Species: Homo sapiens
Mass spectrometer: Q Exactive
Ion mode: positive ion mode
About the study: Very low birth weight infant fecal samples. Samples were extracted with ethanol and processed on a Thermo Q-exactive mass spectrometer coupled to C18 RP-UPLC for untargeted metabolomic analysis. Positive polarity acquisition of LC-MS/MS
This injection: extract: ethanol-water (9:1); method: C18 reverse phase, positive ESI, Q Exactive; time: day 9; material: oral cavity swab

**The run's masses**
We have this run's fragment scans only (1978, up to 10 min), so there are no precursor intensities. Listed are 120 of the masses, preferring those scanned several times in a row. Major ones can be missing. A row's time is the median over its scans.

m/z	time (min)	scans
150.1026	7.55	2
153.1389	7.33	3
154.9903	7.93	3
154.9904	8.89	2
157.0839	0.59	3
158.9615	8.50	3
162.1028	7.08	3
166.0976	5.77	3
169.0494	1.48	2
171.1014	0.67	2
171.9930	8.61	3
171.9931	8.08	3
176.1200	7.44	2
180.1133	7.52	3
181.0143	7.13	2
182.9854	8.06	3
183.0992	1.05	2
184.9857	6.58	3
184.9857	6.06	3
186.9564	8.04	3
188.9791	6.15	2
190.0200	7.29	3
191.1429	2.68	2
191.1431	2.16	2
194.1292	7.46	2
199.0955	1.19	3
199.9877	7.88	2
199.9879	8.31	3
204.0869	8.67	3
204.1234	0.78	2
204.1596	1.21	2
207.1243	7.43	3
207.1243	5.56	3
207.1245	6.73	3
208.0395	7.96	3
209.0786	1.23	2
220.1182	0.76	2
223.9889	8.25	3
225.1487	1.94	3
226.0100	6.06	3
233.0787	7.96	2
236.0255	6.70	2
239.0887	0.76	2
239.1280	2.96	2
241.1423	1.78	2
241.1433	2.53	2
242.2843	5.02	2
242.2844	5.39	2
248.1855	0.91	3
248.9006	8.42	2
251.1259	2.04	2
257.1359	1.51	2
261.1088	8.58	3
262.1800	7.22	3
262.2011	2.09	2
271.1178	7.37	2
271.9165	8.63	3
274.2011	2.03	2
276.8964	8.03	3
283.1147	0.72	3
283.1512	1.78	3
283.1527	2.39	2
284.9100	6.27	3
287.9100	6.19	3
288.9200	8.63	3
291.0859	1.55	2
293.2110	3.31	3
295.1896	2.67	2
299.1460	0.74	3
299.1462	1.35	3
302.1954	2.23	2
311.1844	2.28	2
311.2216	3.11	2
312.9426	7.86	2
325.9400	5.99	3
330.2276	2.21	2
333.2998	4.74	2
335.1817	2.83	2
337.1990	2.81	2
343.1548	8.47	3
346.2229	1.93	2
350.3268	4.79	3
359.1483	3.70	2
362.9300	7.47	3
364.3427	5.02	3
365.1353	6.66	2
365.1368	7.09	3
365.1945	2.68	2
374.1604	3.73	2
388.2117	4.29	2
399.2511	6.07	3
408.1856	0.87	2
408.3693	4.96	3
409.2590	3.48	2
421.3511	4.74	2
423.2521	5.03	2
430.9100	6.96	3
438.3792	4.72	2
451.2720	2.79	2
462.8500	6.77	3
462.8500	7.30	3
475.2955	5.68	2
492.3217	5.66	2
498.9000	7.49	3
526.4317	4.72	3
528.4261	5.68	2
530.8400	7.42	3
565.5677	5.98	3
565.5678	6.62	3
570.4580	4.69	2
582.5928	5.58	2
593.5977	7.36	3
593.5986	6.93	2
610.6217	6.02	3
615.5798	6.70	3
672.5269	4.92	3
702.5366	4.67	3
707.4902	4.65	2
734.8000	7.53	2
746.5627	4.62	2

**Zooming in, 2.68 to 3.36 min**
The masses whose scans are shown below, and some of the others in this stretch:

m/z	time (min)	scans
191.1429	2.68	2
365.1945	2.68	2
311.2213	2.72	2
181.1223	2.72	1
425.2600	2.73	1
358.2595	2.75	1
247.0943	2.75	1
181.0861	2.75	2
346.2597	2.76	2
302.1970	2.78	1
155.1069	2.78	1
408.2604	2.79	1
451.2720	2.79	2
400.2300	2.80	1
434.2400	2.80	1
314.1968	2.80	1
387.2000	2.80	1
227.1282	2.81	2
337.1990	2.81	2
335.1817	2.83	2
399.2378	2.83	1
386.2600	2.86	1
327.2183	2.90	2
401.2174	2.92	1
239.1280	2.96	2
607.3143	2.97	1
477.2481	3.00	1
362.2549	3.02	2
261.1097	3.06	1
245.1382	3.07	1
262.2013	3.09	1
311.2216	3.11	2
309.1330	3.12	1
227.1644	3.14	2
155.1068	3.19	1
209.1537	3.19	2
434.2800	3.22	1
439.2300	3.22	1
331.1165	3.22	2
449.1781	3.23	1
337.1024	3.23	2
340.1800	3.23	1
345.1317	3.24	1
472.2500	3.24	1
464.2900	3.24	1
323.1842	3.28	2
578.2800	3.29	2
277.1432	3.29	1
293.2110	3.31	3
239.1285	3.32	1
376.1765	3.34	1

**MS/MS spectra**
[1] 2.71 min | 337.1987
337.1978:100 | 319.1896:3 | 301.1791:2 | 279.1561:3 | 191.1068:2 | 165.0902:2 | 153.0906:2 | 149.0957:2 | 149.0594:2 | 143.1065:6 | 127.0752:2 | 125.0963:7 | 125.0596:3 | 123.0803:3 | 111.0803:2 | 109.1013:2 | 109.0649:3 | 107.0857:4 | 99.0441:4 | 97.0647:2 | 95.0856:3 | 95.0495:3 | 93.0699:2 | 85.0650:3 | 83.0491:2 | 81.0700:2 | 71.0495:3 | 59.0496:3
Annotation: Small ions: 125.0963 C8H13O+, 109.1013 C8H13+, 109.0649 C7H9O+, 107.0857 C8H11+, 95.0856 C7H11+, 95.0495 C6H7O+, 93.0699 C7H9+, 85.0650 C5H9O+, 81.0700 C6H9+, 71.0495 C4H7O+, 59.0496 C3H7O+. Formula candidates: C17H30NaO5+ 0.23; C14H29N2O7+ 0.09.

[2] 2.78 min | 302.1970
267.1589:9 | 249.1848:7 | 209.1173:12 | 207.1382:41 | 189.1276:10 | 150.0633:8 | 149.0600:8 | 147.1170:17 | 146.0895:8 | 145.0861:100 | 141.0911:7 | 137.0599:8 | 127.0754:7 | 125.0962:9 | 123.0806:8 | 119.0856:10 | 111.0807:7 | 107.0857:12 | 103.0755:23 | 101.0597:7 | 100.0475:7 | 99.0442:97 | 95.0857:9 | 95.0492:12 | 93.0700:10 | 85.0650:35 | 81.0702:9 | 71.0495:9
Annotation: C15H28NO5+; most likely C15H24O5 as [M+NH4]+. No structure assigned.
Peak assignments: 267.1589 = C15H23O4+ (H2O + NH3 lost) | 209.1173 = C12H17O3+ | 207.1382 = C13H19O2+ | 189.1276 = C13H17O+ | 149.0600 = C9H9O2+ | 147.1170 = C11H15+ | 145.0861 = C7H13O3+ | 141.0911 = C8H13O2+ | 137.0599 = C8H9O2+ | 127.0754 = C7H11O2+ | 125.0962 = C8H13O+ | 123.0806 = C8H11O+ | 119.0856 = C9H11+ | 111.0807 = C7H11O+ | 107.0857 = C8H11+ | 103.0755 = C5H11O2+ | 101.0597 = C5H9O2+ | 99.0442 = C5H7O2+ | 95.0857 = C7H11+ | 95.0492 = C6H7O+ | 93.0700 = C7H9+ | 85.0650 = C5H9O+ | 81.0702 = C6H9+ | 71.0495 = C4H7O+

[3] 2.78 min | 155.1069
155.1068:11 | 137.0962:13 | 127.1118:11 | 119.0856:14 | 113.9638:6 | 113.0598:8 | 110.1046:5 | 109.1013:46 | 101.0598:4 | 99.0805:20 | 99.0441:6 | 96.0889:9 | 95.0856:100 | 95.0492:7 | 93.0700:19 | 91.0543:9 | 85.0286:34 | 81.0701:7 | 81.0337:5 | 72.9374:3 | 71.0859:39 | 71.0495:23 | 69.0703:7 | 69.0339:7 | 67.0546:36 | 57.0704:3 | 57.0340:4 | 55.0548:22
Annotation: The ion is C9H15O2+.
Peak assignments: 155.1068 = precursor | 137.0962 = C9H13O+ (H2O lost) | 127.1118 = C8H15O+ (CO lost) | 119.0856 = C9H11+ (2 H2O lost) | 113.0598 = C6H9O2+ (C3H6 lost) | 109.1013 = C8H13+ (CH2O2 lost) | 101.0598 = C5H9O2+ (C4H6 lost) | 99.0805 = C6H11O+ (C3H4O lost) | 99.0441 = C5H7O2+ (C4H8 lost) | 95.0856 = C7H11+ (C2H4O2 lost) | 95.0492 = C6H7O+ (C3H8O lost) | 93.0700 = C7H9+ (C2H6O2 lost) | 91.0543 = C7H7+ | 85.0286 = C4H5O2+ (C5H10 lost) | 81.0701 = C6H9+ (C3H6O2 lost) | 81.0337 = C5H5O+ (C4H10O lost) | 71.0859 = C5H11+ (C4H4O2 lost) | 71.0495 = C4H7O+ (C5H8O lost) | 69.0703 = C5H9+ (C4H6O2 lost) | 69.0339 = C4H5O+ (C5H10O lost) | 67.0546 = C5H7+ (C4H8O2 lost) | 55.0548 = C4H7+

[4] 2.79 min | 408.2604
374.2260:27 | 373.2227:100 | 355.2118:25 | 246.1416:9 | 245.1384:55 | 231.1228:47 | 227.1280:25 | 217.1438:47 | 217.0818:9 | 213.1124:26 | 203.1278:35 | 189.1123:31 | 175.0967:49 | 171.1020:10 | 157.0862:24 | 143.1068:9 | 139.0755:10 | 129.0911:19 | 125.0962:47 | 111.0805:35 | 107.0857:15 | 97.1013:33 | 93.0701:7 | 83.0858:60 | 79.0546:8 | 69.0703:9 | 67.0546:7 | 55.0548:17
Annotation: C19H38NO8+; most likely C19H34O8 as [M+NH4]+. No structure assigned.
Peak assignments: 373.2227 = C19H33O7+ (H2O + NH3 lost) | 355.2118 = C19H31O6+ (2 H2O + NH3 lost) | 245.1384 = C12H21O5+ | 231.1228 = C11H19O5+ | 217.1438 = C11H21O4+ | 213.1124 = C11H17O4+ | 203.1278 = C10H19O4+ | 189.1123 = C9H17O4+ | 175.0967 = C8H15O4+ | 171.1020 = C9H15O3+ | 157.0862 = C8H13O3+ | 143.1068 = C8H15O2+ | 139.0755 = C8H11O2+ | 129.0911 = C7H13O2+ | 125.0962 = C8H13O+ | 111.0805 = C7H11O+ | 107.0857 = C8H11+ | 97.1013 = C7H13+ | 93.0701 = C7H9+ | 83.0858 = C6H11+ | 79.0546 = C6H7+ | 69.0703 = C5H9+ | 67.0546 = C5H7+ | 55.0548 = C4H7+

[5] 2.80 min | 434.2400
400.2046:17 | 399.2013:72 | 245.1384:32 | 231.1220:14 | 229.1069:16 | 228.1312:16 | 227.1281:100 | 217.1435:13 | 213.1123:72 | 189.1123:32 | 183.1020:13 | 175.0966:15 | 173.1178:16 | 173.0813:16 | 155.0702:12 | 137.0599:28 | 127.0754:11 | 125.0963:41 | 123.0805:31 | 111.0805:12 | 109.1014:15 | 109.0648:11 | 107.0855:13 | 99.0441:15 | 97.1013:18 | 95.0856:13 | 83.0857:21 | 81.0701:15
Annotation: C20H36NO9+; most likely C20H32O9 as [M+NH4]+. No structure assigned.
Peak assignments: 399.2013 = C20H31O8+ (H2O + NH3 lost) | 245.1384 = C12H21O5+ | 231.1220 = C11H19O5+ | 229.1069 = C11H17O5+ | 227.1281 = C12H19O4+ | 217.1435 = C11H21O4+ | 213.1123 = C11H17O4+ | 189.1123 = C9H17O4+ | 183.1020 = C10H15O3+ | 175.0966 = C8H15O4+ | 173.1178 = C9H17O3+ | 173.0813 = C8H13O4+ | 155.0702 = C8H11O3+ | 137.0599 = C8H9O2+ | 127.0754 = C7H11O2+ | 125.0963 = C8H13O+ | 123.0805 = C8H11O+ | 111.0805 = C7H11O+ | 109.1014 = C8H13+ | 109.0648 = C7H9O+ | 107.0855 = C8H11+ | 99.0441 = C5H7O2+ | 97.1013 = C7H13+ | 95.0856 = C7H11+ | 83.0857 = C6H11+ | 81.0701 = C6H9+

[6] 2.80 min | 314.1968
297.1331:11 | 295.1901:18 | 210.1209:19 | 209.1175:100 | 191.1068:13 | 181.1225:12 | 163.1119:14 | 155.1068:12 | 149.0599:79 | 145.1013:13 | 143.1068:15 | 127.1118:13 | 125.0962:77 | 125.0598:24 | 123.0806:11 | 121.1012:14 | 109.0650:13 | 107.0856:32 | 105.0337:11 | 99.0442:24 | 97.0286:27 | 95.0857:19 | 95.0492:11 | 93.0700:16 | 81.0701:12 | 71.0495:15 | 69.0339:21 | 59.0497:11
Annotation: The ion is C16H28NO5+. Another ion of the same compound would help confirm this.
Peak assignments: 209.1175 = C12H17O3+ | 181.1225 = C11H17O2+ | 163.1119 = C11H15O+ | 155.1068 = C9H15O2+ | 149.0599 = C9H9O2+ | 145.1013 = C11H13+ | 143.1068 = C8H15O2+ | 127.1118 = C8H15O+ | 125.0962 = C8H13O+ | 125.0598 = C7H9O2+ | 123.0806 = C8H11O+ | 121.1012 = C9H13+ | 109.0650 = C7H9O+ | 107.0856 = C8H11+ | 105.0337 = C7H5O+ | 99.0442 = C5H7O2+ | 97.0286 = C5H5O2+ | 95.0857 = C7H11+ | 95.0492 = C6H7O+ | 93.0700 = C7H9+ | 81.0701 = C6H9+ | 71.0495 = C4H7O+ | 69.0339 = C4H5O+ | 59.0497 = C3H7O+

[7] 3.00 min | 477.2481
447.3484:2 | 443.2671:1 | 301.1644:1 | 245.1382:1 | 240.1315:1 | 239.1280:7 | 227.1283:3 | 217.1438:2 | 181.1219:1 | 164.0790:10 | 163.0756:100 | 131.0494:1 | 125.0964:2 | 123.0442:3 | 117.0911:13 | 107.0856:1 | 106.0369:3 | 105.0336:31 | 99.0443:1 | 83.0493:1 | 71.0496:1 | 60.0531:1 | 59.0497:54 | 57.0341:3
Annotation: C26H37O8+; most likely C13H18O4 as [2M+H]+. No structure assigned. Class: Benzene and substituted derivatives. Another ion of the same compound would help confirm this.
Peak assignments: 239.1280 = C13H19O4+ | 163.0756 = C10H11O2+ | 117.0911 = C6H13O2+ | 105.0336 = C7H5O+ | 59.0497 = C3H7O+

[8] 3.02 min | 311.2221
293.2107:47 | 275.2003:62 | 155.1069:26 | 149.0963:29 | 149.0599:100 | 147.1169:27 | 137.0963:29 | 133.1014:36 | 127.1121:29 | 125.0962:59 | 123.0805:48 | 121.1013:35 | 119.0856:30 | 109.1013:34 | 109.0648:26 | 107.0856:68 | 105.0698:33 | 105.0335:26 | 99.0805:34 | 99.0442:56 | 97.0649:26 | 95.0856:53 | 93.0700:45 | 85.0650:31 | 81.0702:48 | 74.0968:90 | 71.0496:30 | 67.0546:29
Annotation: The ion is C18H31O4+.
Peak assignments: 293.2107 = C18H29O3+ (H2O lost) | 275.2003 = C18H27O2+ (2 H2O lost) | 155.1069 = C9H15O2+ | 149.0963 = C10H13O+ | 149.0599 = C9H9O2+ | 147.1169 = C11H15+ | 137.0963 = C9H13O+ | 133.1014 = C10H13+ | 127.1121 = C8H15O+ | 125.0962 = C8H13O+ | 123.0805 = C8H11O+ | 121.1013 = C9H13+ | 119.0856 = C9H11+ | 109.1013 = C8H13+ | 109.0648 = C7H9O+ | 107.0856 = C8H11+ | 105.0698 = C8H9+ | 105.0335 = C7H5O+ | 99.0805 = C6H11O+ | 99.0442 = C5H7O2+ | 97.0649 = C6H9O+ | 95.0856 = C7H11+ | 93.0700 = C7H9+ | 85.0650 = C5H9O+ | 81.0702 = C6H9+ | 71.0496 = C4H7O+ | 67.0546 = C5H7+

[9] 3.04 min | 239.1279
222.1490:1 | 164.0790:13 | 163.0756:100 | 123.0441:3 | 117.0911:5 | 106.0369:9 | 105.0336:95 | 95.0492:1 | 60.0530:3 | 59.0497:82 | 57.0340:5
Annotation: Elutes with scan 7, and together they fit one molecule, C13H18O4, as [2M+H]+ there and [M+H]+ here. So this ion is probably C13H19O4+.
Chance of each structure for C13H18O4 [M+H]+: 1-(1-hydroxypropan-2-yloxy)propan-2-yl benzoate, CC(CO)OCC(C)OC(=O)c1ccccc1, p=0.05 | 3-(3-hydroxypropoxy)propyl benzoate, O=C(OCCCOCCCO)c1ccccc1, p=0.04 | 1-(2-hydroxypropoxy)propan-2-yl benzoate, CC(O)COCC(C)OC(=O)c1ccccc1, p=0.03 | not listed, p=0.88
Peak assignments: 163.0756 = C10H11O2+ (C3H8O2 lost) | 117.0911 = C6H13O2+ | 105.0336 = C7H5O+ | 59.0497 = C3H7O+ | 57.0340 = C3H5O+

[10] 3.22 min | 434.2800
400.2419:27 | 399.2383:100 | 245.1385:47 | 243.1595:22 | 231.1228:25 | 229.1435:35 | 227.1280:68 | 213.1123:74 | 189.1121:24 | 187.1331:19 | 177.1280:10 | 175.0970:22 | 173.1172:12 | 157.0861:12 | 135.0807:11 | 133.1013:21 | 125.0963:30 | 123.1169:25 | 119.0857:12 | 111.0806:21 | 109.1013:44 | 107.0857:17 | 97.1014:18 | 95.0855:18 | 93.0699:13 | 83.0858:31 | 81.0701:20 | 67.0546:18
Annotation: Small ions: 157.0861 C8H13O3+, 135.0807 C9H11O+, 133.1013 C10H13+, 125.0963 C8H13O+, 123.1169 C9H15+, 119.0857 C9H11+, 111.0806 C7H11O+, 109.1013 C8H13+, 107.0857 C8H11+, 97.1014 C7H13+, 95.0855 C7H11+, 93.0699 C7H9+, 83.0858 C6H11+, 81.0701 C6H9+, 67.0546 C5H7+.

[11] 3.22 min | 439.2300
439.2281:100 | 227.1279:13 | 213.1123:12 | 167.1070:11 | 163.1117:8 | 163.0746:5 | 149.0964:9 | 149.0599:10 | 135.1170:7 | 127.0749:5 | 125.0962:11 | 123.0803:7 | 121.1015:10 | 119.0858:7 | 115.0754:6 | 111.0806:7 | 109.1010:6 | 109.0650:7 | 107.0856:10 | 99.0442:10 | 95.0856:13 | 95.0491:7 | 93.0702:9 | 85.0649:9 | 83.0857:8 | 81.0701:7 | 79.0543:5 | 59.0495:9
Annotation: C21H36NaO8+; most likely C21H36O8 as [M+Na]+. No structure assigned. This scan alone may not settle the call.
Peak assignments: 439.2281 = precursor | 227.1279 = C12H19O4+ | 213.1123 = C11H17O4+ | 167.1070 = C10H15O2+ | 163.1117 = C11H15O+ | 163.0746 = C10H11O2+ | 149.0964 = C10H13O+ | 149.0599 = C9H9O2+ | 135.1170 = C10H15+ | 127.0749 = C7H11O2+ | 125.0962 = C8H13O+ | 123.0803 = C8H11O+ | 121.1015 = C9H13+ | 119.0858 = C9H11+ | 115.0754 = C6H11O2+ | 111.0806 = C7H11O+ | 109.1010 = C8H13+ | 109.0650 = C7H9O+ | 107.0856 = C8H11+ | 99.0442 = C5H7O2+ | 95.0856 = C7H11+ | 95.0491 = C6H7O+ | 93.0702 = C7H9+ | 85.0649 = C5H9O+ | 83.0857 = C6H11+ | 81.0701 = C6H9+ | 79.0543 = C6H7+ | 59.0495 = C3H7O+

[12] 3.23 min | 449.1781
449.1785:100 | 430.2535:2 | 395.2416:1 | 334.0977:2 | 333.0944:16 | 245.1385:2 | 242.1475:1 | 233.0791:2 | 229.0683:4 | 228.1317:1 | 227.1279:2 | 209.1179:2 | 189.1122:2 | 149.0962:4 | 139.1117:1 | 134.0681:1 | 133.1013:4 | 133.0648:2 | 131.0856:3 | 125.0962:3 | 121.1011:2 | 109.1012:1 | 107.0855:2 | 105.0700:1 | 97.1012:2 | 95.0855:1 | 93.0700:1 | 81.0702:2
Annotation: C21H30NaO9+; most likely C21H30O9 as [M+Na]+. No structure assigned. Another ion of the same compound would help confirm this.
Peak assignments: 449.1785 = precursor | 333.0944 = C15H18NaO7+ | 245.1385 = C12H21O5+ | 233.0791 = C11H14NaO4+ | 229.0683 = C8H14NaO6+ | 227.1279 = C12H19O4+ | 209.1179 = C12H17O3+ | 189.1122 = C9H17O4+ | 149.0962 = C10H13O+ | 139.1117 = C9H15O+ | 133.1013 = C10H13+ | 133.0648 = C9H9O+ | 131.0856 = C10H11+ | 125.0962 = C8H13O+ | 121.1011 = C9H13+ | 109.1012 = C8H13+ | 107.0855 = C8H11+ | 105.0700 = C8H9+ | 97.1012 = C7H13+ | 95.0855 = C7H11+ | 93.0700 = C7H9+ | 81.0702 = C6H9+

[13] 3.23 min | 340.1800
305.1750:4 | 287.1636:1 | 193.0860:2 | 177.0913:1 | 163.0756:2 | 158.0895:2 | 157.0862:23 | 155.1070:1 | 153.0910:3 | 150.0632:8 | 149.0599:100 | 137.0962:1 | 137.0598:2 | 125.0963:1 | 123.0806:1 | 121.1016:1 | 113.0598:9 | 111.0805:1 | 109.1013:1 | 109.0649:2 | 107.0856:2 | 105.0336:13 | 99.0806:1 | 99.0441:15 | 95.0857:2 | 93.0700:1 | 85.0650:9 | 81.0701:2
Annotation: Small ions: 113.0598 C6H9O2+, 99.0441 C5H7O2+, 85.0650 C5H9O+.

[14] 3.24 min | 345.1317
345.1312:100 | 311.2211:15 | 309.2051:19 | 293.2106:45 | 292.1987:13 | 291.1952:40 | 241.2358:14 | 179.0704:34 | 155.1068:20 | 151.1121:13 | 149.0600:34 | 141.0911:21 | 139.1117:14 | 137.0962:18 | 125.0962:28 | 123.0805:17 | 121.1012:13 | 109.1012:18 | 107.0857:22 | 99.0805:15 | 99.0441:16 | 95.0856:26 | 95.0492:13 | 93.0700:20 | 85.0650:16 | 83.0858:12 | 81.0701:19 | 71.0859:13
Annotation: Best ion formula, uncertain: C17H22NaO6+. Another ion of the same compound would help confirm this.
Peak assignments: 345.1312 = precursor | 179.0704 = C10H11O3+ | 155.1068 = C9H15O2+ | 151.1121 = C10H15O+ | 149.0600 = C9H9O2+ | 141.0911 = C8H13O2+ | 139.1117 = C9H15O+ | 137.0962 = C9H13O+ | 125.0962 = C8H13O+ | 123.0805 = C8H11O+ | 121.1012 = C9H13+ | 109.1012 = C8H13+ | 107.0857 = C8H11+ | 99.0805 = C6H11O+ | 99.0441 = C5H7O2+ | 95.0856 = C7H11+ | 95.0492 = C6H7O+ | 93.0700 = C7H9+ | 85.0650 = C5H9O+ | 83.0858 = C6H11+ | 81.0701 = C6H9+ | 71.0859 = C5H11+

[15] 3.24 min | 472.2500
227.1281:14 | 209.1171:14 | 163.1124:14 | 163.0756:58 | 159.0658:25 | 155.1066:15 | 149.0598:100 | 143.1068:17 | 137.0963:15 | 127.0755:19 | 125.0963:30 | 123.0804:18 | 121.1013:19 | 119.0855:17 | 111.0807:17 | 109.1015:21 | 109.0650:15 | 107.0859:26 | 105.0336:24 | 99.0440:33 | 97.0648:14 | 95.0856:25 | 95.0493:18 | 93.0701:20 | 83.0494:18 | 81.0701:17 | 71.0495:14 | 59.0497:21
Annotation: Best ion formula, uncertain: C21H39NNaO9+. Another ion of the same compound would help confirm this.
Peak assignments: 227.1281 = C12H19O4+ | 209.1171 = C12H17O3+ | 163.1124 = C11H15O+ | 163.0756 = C10H11O2+ | 159.0658 = C7H11O4+ | 155.1066 = C9H15O2+ | 149.0598 = C9H9O2+ | 143.1068 = C8H15O2+ | 137.0963 = C9H13O+ | 127.0755 = C7H11O2+ | 125.0963 = C8H13O+ | 123.0804 = C8H11O+ | 121.1013 = C9H13+ | 119.0855 = C9H11+ | 111.0807 = C7H11O+ | 109.1015 = C8H13+ | 109.0650 = C7H9O+ | 107.0859 = C8H11+ | 105.0336 = C7H5O+ | 99.0440 = C5H7O2+ | 97.0648 = C6H9O+ | 95.0856 = C7H11+ | 95.0493 = C6H7O+ | 93.0701 = C7H9+ | 83.0494 = C5H7O+ | 81.0701 = C6H9+ | 71.0495 = C4H7O+ | 59.0497 = C3H7O+

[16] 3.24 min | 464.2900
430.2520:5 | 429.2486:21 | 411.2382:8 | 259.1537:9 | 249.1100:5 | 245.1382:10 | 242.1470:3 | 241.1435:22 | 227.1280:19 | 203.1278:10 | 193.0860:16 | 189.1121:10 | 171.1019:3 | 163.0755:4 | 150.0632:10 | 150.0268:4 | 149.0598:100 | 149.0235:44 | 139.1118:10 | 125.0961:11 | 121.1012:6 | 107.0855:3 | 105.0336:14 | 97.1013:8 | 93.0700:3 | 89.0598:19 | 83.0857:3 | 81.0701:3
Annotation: Small ions: 139.1118 C9H15O+, 121.1012 C9H13+, 97.1013 C7H13+, 89.0598 C4H9O2+. Often a marker: 89.0598 (polyethylene glycol unit); isomers are possible.

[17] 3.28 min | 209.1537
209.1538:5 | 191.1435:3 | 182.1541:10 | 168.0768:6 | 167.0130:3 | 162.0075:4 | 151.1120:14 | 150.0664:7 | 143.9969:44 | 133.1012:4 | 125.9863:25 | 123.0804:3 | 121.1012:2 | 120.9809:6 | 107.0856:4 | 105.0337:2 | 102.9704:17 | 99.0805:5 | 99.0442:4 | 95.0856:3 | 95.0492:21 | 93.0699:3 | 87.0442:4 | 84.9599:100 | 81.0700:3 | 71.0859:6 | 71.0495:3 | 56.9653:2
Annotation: The ion is C13H21O2+. This scan alone may not settle the call. Much of the strong signal is not assigned to this ion.

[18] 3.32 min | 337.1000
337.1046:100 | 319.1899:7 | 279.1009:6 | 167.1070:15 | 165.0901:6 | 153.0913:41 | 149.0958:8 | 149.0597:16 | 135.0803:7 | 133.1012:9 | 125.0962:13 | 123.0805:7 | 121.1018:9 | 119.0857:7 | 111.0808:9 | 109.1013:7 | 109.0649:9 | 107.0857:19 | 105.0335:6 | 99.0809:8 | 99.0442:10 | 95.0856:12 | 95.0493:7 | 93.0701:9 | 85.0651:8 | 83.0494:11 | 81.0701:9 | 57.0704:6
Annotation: Small ions: 133.1012 C10H13+, 125.0962 C8H13O+, 123.0805 C8H11O+, 121.1018 C9H13+, 119.0857 C9H11+, 111.0808 C7H11O+, 109.1013 C8H13+, 109.0649 C7H9O+, 107.0857 C8H11+, 99.0809 C6H11O+, 99.0442 C5H7O2+, 95.0856 C7H11+, 95.0493 C6H7O+, 93.0701 C7H9+, 85.0651 C5H9O+, 83.0494 C5H7O+, 81.0701 C6H9+, 57.0704 C4H9+. Formula candidates: C20H18O3P+ 0.15.

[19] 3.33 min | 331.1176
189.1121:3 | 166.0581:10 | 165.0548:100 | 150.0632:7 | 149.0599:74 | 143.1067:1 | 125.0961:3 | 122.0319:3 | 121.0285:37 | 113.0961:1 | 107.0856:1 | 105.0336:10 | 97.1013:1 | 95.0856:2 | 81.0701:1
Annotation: C18H19O6+; most likely C18H18O6 as [M+H]+. No structure assigned.
Chance of each structure for C18H18O6 [M+H]+: O=C(OCCOCCOC(=O)c1ccc(O)cc1)c1ccccc1 (in silico), p=0.15 | O=C(OCCOCCOC(=O)c1ccccc1O)c1ccccc1 (in silico), p=0.03 | not listed, p=0.82
Peak assignments: 165.0548 = C9H9O3+ | 149.0599 = C9H9O2+ | 121.0285 = C7H5O2+ | 105.0336 = C7H5O+

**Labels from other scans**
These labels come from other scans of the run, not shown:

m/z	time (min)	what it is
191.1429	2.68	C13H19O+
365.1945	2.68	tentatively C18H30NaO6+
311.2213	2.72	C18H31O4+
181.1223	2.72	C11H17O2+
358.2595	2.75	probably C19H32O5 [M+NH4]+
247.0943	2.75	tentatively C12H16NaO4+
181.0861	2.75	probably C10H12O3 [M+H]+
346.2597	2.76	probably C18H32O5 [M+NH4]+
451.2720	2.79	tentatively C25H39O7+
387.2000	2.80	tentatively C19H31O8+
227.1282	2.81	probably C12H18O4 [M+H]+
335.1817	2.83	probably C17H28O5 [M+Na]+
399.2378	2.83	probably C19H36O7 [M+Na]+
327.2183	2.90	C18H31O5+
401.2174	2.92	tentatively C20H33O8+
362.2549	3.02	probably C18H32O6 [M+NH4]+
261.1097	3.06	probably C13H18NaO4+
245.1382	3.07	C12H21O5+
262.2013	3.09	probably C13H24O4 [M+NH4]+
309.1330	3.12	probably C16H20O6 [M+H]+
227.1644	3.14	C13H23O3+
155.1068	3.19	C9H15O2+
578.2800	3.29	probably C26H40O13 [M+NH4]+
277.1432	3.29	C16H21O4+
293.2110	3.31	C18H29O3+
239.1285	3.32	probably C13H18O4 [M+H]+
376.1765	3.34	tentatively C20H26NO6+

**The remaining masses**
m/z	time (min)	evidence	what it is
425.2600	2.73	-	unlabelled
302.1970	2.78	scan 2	probably C15H24O5 [M+NH4]+
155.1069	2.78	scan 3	C9H15O2+
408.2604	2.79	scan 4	probably C19H34O8 [M+NH4]+
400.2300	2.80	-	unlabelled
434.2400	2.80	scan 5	probably C20H32O9 [M+NH4]+
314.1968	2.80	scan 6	probably C16H28NO5+
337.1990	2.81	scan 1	unlabelled
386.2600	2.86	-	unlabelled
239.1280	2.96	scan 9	probably C13H18O4 [M+H]+
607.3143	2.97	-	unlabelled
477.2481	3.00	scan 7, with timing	probably [2M+H]+ of the molecule that gives 239.1280 (C13H18O4)
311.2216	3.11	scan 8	C18H31O4+
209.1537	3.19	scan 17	probably C13H21O2+ (the spectrum may be mixed)
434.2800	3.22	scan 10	unlabelled
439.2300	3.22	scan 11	probably C21H36O8 [M+Na]+
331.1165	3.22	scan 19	probably C18H18O6 [M+H]+
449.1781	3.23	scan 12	probably C21H30O9 [M+Na]+
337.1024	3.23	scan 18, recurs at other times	unlabelled (perhaps background, or a peak's tail)
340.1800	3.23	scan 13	unlabelled
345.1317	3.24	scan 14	tentatively C17H22NaO6+
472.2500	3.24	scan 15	tentatively C21H39NNaO9+
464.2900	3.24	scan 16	unlabelled
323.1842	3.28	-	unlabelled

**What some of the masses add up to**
- At 2.96 min, 2 masses probably come from one molecule, C13H18O4: 239.1280 [M+H]+ and 477.2481 [2M+H]+.